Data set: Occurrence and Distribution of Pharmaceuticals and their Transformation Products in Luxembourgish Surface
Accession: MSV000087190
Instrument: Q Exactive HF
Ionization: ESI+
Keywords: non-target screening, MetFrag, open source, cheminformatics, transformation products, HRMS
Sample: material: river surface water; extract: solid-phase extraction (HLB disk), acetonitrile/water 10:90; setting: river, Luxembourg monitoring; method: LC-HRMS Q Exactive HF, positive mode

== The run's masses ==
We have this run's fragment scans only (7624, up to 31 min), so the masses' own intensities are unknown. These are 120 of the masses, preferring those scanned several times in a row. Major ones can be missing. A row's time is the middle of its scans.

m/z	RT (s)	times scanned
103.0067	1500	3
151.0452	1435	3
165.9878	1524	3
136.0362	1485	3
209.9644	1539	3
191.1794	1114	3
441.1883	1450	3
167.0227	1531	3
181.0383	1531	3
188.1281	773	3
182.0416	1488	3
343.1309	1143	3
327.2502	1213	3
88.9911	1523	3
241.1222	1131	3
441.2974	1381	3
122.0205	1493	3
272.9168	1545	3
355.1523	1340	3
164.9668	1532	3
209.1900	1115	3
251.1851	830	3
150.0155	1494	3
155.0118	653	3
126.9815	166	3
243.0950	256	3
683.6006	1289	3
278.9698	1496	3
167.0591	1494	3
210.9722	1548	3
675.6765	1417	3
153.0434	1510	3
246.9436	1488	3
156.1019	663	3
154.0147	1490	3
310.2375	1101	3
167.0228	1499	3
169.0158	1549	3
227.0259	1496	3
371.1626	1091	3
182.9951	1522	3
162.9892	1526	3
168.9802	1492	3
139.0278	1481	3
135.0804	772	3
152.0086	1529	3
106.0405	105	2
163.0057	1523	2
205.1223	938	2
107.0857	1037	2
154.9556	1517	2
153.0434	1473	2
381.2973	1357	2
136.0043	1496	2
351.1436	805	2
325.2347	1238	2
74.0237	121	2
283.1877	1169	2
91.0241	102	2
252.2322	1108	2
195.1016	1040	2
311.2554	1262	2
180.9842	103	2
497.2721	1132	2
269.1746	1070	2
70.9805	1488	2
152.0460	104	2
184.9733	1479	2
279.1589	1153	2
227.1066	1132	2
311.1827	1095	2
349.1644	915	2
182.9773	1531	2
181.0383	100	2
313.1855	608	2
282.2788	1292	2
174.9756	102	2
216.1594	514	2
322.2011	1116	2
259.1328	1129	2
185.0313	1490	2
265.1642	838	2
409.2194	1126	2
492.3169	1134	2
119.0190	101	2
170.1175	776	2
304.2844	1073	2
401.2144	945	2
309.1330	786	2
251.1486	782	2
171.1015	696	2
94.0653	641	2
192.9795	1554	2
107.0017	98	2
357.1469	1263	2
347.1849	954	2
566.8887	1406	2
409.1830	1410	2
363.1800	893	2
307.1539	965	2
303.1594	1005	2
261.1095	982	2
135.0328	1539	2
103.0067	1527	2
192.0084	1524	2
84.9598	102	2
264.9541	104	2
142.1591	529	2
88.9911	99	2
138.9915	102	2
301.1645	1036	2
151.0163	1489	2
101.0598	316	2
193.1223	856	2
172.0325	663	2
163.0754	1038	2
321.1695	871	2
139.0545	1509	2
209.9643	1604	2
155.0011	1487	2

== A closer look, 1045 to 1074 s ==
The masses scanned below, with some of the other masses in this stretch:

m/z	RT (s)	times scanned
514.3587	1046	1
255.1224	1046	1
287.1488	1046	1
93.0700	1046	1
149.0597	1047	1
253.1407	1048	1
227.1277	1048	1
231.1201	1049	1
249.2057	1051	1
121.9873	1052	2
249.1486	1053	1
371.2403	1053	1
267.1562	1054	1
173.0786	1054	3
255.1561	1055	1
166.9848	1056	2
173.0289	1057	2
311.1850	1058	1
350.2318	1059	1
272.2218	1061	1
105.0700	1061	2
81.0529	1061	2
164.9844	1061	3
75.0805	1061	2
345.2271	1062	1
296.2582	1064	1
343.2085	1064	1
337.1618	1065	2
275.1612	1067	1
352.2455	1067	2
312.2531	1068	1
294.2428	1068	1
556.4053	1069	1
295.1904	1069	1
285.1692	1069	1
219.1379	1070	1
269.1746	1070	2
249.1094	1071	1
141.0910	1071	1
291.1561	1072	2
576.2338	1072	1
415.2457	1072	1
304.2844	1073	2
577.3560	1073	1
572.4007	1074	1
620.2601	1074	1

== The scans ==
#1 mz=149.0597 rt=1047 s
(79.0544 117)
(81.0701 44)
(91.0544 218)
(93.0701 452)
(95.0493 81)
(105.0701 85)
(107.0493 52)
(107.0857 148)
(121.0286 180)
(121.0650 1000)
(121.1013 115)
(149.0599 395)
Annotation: Ion formula C9H9O2+; adduct and structure open. (p = 1.00).
Peak formulas, by exact mass:
149.0599 precursor
121.0650 C8H9O+ (loss of CO)
121.0286 C7H5O2+ (loss of C2H4)
107.0493 C7H7O+ (loss of C2H2O)
105.0701 C8H9+ (loss of CO2)
95.0493 C6H7O+ (loss of C3H2O)
93.0701 C7H9+ (loss of C2O2)
91.0544 C7H7+ (loss of C2H2O2)
79.0544 C6H7+ (loss of C3H2O2)

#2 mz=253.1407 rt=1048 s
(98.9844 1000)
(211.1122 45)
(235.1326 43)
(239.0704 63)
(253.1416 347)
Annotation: Ion formula probably C12H22NaO4+. A better scan would help confirm this. (p = 0.73).
Chance of each structure for C12H22O4 [M+Na]+:
Dodecanedioic acid, O=C(O)CCCCCCCCCCC(=O)O (0.33)
11-methoxy-11-oxoundecanoic acid, COC(=O)CCCCCCCCCC(=O)O (0.03)
other (0.64)

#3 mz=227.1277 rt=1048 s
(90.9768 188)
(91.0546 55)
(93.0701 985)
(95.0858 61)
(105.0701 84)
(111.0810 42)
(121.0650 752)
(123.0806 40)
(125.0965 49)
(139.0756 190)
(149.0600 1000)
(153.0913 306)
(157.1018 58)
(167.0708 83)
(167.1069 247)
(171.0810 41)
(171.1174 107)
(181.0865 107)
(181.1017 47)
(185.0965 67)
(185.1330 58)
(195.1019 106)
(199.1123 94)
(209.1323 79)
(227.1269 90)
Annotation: Likely formula C12H18O4 ([M+H]+, ion C12H19O4+). (p = 0.88).
Peak formulas, by exact mass:
227.1269 precursor
195.1019 C11H15O3+ (loss of CH4O)
181.0865 C10H13O3+ (loss of C2H6O)
167.1069 C10H15O2+ (loss of C2H4O2)
167.0708 C9H11O3+ (loss of C3H8O)
153.0913 C9H13O2+ (loss of C3H6O2)
149.0600 C9H9O2+
139.0756 C8H11O2+ (loss of C4H8O2)
125.0965 C8H13O+
123.0806 C8H11O+
121.0650 C8H9O+
111.0810 C7H11O+
105.0701 C8H9+
95.0858 C7H11+
93.0701 C7H9+
91.0546 C7H7+

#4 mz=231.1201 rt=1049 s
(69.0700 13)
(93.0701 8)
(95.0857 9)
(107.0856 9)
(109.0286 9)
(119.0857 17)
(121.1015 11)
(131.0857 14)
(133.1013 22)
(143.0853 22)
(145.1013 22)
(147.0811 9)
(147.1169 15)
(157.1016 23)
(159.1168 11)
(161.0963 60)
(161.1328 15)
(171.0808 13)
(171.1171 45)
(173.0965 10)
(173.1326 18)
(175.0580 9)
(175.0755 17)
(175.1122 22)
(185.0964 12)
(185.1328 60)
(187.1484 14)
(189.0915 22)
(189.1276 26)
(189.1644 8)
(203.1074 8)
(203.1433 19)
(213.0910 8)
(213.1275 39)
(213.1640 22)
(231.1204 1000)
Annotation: Mass differences fit C4H8 to 175.0580. By mass alone: 173.1326 C13H17+, 171.1171 C13H15+, 159.1168 C12H15+, 157.1016 C12H13+, 147.1169 C11H15+, 145.1013 C11H13+, 143.0853 C11H11+, 133.1013 C10H13+, 131.0857 C10H11+, 121.1015 C9H13+, 119.0857 C9H11+, 107.0856 C8H11+, 95.0857 C7H11+, 93.0701 C7H9+, 69.0700 C5H9+. No confident formula. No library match.

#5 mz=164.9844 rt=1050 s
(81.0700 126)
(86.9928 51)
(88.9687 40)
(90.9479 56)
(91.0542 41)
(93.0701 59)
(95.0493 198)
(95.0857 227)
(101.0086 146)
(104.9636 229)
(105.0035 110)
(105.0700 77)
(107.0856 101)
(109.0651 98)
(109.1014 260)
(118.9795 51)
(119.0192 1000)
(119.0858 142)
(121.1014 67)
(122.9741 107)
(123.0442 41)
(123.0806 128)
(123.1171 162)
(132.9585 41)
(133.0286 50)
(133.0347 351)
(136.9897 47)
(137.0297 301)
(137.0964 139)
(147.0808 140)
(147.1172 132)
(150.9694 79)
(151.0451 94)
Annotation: Mass differences fit C2H2O to 122.9741, C2H4O2 to 104.9636. No confident formula. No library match.

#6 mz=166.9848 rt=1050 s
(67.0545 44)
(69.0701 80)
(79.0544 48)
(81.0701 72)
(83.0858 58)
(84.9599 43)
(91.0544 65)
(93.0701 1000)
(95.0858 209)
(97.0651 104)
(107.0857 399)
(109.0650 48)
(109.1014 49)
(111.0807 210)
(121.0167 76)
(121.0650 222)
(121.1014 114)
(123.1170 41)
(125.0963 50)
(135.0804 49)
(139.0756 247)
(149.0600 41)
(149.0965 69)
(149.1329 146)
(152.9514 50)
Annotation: Reads as inorganic or metal-containing ion. A better scan would help confirm this. (p = 0.78)

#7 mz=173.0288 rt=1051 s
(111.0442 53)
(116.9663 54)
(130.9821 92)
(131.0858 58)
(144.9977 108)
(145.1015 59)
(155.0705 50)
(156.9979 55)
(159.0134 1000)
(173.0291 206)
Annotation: Mass differences fit C2H4 to 144.9977. By mass alone: 111.0442 C6H7O2+. No confident formula. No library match.

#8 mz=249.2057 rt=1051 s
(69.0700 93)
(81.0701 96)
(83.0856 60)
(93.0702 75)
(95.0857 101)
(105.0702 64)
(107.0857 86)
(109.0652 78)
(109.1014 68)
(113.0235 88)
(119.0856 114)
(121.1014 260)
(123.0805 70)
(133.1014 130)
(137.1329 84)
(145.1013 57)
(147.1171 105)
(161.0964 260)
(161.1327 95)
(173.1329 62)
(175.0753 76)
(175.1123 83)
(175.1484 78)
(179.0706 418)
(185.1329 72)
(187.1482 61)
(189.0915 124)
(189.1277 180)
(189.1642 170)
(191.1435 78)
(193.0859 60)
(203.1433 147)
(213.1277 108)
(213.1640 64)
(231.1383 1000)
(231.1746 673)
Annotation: No confident formula. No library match.

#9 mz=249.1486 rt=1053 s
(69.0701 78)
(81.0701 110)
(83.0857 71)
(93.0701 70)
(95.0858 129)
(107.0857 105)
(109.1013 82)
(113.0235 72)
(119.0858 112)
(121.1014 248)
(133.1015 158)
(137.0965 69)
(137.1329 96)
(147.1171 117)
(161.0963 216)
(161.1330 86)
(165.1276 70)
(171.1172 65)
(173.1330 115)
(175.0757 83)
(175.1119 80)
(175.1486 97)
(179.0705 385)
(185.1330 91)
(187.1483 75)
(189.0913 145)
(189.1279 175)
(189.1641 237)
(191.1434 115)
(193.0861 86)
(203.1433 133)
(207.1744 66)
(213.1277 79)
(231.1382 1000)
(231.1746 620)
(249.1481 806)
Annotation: Likely formula C15H20O3 ([M+H]+, ion C15H21O3+). (p = 0.75).
Peak formulas, by exact mass:
249.1481 precursor
231.1382 C15H19O2+ (loss of H2O)
213.1277 C15H17O+ (loss of 2 H2O)
203.1433 C14H19O+ (loss of CH2O2)
193.0861 C11H13O3+ (loss of C4H8)
191.1434 C13H19O+ (loss of C2H2O2)
189.1279 C13H17O+ (loss of C2H4O2)
189.0913 C12H13O2+ (loss of C3H8O)
187.1483 C14H19+ (loss of CH2O3)
185.1330 C14H17+ (loss of CH2O2 + H2O)
179.0705 C10H11O3+ (loss of C5H10)
175.1486 C13H19+ (loss of C2H2O3)
175.1119 C12H15O+ (loss of C3H6O2)
175.0757 C11H11O2+ (loss of C4H10O)
173.1330 C13H17+ (loss of C2H4O3)
171.1172 C13H15+ (loss of C2H6O3)
165.1276 C11H17O+ (loss of C4H4O2)
161.1330 C12H17+ (loss of C3H4O3)
161.0963 C11H13O+ (loss of C4H8O2)
147.1171 C11H15+
137.1329 C10H17+
137.0965 C9H13O+
133.1015 C10H13+
121.1014 C9H13+
119.0858 C9H11+
113.0235 C5H5O3+
109.1013 C8H13+
107.0857 C8H11+
95.0858 C7H11+
93.0701 C7H9+
83.0857 C6H11+
81.0701 C6H9+
69.0701 C5H9+

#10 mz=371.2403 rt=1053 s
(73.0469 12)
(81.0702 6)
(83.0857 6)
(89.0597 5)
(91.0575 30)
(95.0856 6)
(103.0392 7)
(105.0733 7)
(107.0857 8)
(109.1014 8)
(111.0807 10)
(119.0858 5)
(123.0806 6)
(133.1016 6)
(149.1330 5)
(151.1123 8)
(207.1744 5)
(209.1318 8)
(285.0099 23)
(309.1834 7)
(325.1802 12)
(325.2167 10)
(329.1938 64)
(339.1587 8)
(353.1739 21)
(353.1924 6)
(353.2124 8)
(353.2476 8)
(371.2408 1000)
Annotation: Ion formula probably C18H36NaO6+.

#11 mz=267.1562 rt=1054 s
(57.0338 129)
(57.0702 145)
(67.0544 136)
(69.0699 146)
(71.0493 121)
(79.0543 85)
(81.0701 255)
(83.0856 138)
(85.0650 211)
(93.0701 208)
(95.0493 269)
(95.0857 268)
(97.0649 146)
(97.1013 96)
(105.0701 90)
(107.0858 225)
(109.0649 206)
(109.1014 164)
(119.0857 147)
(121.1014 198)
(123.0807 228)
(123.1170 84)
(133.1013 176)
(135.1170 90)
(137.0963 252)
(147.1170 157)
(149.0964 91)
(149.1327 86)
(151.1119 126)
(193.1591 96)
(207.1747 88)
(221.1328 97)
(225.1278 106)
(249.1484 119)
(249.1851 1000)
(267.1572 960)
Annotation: Likely formula C13H24O4 ([M+Na]+, ion C13H24NaO4+). (p = 0.79).
Chance of each structure for C13H24O4 [M+Na]+:
Brassylic acid, O=C(O)CCCCCCCCCCCC(=O)O (0.13)
12-methoxy-12-oxododecanoic acid, COC(=O)CCCCCCCCCCC(=O)O (0.05)
other (0.82)
Peak formulas, by exact mass:
267.1572 precursor
193.1591 C13H21O+
151.1119 C10H15O+
149.1327 C11H17+
149.0964 C10H13O+
147.1170 C11H15+
137.0963 C9H13O+
135.1170 C10H15+
133.1013 C10H13+
123.1170 C9H15+
123.0807 C8H11O+
121.1014 C9H13+
119.0857 C9H11+
109.1014 C8H13+
109.0649 C7H9O+
107.0858 C8H11+
105.0701 C8H9+
97.1013 C7H13+
97.0649 C6H9O+
95.0857 C7H11+
95.0493 C6H7O+
93.0701 C7H9+
85.0650 C5H9O+
83.0856 C6H11+
81.0701 C6H9+
79.0543 C6H7+
71.0493 C4H7O+
69.0699 C5H9+
67.0544 C5H7+
57.0702 C4H9+
57.0338 C3H5O+

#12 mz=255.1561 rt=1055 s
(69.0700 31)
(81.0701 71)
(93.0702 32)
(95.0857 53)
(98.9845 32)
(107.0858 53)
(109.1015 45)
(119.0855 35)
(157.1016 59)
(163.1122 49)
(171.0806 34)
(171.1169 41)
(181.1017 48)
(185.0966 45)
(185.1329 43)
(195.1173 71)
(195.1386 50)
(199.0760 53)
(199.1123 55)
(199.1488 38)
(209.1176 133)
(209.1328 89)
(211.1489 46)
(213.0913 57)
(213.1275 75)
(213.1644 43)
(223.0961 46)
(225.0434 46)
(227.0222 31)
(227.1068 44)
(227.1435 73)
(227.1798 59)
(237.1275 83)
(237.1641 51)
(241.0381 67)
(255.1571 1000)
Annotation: By mass alone: 69.0700 C5H9+. No confident formula. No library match.

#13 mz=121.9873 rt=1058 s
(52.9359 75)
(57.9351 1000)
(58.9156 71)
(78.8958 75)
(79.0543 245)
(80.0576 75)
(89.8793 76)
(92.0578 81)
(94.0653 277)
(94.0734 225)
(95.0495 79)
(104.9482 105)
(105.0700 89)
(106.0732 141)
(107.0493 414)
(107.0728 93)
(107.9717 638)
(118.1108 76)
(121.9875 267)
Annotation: Reads as inorganic or metal-containing ion. A better scan would help confirm this. (p = 0.78)

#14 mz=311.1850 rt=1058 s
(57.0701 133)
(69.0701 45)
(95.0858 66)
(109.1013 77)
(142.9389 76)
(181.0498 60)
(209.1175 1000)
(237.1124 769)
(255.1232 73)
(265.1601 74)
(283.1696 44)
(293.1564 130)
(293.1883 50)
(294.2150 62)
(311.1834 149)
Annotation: Likely formula C17H26O5 ([M+H]+, ion C17H27O5+). (p = 0.83).
Peak formulas, by exact mass:
311.1834 precursor
255.1232 C13H19O5+ (loss of C4H8)
237.1124 C13H17O4+ (loss of C4H10O)
209.1175 C12H17O3+
181.0498 C9H9O4+
109.1013 C8H13+
95.0858 C7H11+
69.0701 C5H9+
57.0701 C4H9+

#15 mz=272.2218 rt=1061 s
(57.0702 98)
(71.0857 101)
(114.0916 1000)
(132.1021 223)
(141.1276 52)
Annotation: Likely formula C15H29NO3 ([M+H]+, ion C15H30NO3+). (p = 0.99). Class: Fatty Acyls.
Chance of each structure for C15H29NO3 [M+H]+:
6-(7-methyloctanoylamino)hexanoic acid, CC(C)CCCCCC(=O)NCCCCCC(=O)O (0.10)
other (0.90)
Peak formulas, by exact mass:
141.1276 C9H17O+
132.1021 C6H14NO2+
114.0916 C6H12NO+
71.0857 C5H11+
57.0702 C4H9+

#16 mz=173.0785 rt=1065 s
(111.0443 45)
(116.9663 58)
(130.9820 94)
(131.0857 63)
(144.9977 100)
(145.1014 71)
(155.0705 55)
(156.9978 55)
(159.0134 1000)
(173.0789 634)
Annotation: Ion formula probably C6H14NaO4+. Another ion of the same compound would help confirm this.

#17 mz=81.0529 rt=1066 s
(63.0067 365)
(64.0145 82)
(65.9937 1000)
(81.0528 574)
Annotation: Ion formula probably C5H6N+. The selected precursor is its M+1 isotope peak.

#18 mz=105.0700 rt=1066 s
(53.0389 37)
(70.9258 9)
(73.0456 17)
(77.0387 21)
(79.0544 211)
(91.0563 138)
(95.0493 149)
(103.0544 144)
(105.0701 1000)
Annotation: Ion formula C8H9+; adduct and structure open. A better scan would help confirm this.

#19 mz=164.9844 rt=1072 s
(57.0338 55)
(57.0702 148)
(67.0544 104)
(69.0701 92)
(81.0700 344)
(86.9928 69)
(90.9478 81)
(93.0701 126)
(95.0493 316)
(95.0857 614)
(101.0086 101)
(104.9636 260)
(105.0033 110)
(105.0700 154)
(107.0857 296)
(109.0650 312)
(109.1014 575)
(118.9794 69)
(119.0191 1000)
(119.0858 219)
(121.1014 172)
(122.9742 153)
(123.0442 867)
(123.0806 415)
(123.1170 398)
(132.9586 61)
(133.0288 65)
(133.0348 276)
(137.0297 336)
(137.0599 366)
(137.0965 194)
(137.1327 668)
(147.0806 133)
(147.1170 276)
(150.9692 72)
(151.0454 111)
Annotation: Mass differences fit C2H2O to 122.9742, C2H4O2 to 104.9636. By mass alone: 57.0338 C3H5O+. No confident formula. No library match.

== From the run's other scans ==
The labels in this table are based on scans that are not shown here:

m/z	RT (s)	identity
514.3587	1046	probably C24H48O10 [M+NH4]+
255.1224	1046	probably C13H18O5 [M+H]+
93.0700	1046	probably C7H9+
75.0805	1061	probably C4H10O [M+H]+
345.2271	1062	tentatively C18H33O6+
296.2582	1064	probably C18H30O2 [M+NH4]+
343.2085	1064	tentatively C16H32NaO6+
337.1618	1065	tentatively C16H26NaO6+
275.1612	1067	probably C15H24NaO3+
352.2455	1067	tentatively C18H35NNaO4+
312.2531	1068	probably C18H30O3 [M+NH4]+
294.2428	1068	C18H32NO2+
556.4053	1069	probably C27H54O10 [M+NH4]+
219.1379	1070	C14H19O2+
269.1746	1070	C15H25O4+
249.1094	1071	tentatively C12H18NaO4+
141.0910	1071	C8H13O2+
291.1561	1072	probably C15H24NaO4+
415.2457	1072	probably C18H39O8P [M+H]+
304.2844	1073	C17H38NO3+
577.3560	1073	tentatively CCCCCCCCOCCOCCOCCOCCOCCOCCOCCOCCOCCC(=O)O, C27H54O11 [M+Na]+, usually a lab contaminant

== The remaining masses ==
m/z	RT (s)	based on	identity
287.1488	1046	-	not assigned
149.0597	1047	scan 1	C9H9O2+
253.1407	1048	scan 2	tentatively C12H22NaO4+
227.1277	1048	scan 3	probably C12H18O4 [M+H]+
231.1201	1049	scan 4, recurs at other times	not assigned (perhaps background, or a peak's tail)
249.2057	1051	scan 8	not assigned
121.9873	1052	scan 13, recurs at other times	probably an inorganic or metal-containing ion (perhaps background, or a peak's tail)
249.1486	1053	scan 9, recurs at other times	probably C15H20O3 [M+H]+ (perhaps background, or a peak's tail)
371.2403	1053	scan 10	tentatively C18H36NaO6+
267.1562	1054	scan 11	probably C13H24O4 [M+Na]+
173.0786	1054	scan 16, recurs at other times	tentatively C6H14NaO4+ (perhaps background, or a peak's tail)
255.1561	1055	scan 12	not assigned
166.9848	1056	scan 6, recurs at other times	probably an inorganic or metal-containing ion (perhaps background, or a peak's tail)
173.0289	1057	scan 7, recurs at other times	not assigned (perhaps background, or a peak's tail)
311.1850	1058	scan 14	probably C17H26O5 [M+H]+
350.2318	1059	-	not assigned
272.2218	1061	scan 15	probably C15H29NO3 [M+H]+
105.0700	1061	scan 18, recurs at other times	probably C8H9+ (perhaps background, or a peak's tail)
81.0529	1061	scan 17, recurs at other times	perhaps an isotope peak of C5H6N+ (perhaps background, or a peak's tail)
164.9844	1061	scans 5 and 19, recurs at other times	not assigned (perhaps background, or a peak's tail)
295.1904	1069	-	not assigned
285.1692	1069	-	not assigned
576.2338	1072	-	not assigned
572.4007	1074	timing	probably [M+NH4]+ of the molecule that gives 577.3560 (tentatively CCCCCCCCOCCOCCOCCOCCOCCOCCOCCOCCOCCC(=O)O), usually a lab contaminant
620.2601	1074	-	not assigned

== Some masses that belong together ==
- At 1073 s, 2 masses probably come from one molecule, tentatively CCCCCCCCOCCOCCOCCOCCOCCOCCOCCOCCOCCC(=O)O (C27H54O11), usually a lab contaminant: 577.3560 [M+Na]+ and 572.4007 [M+NH4]+.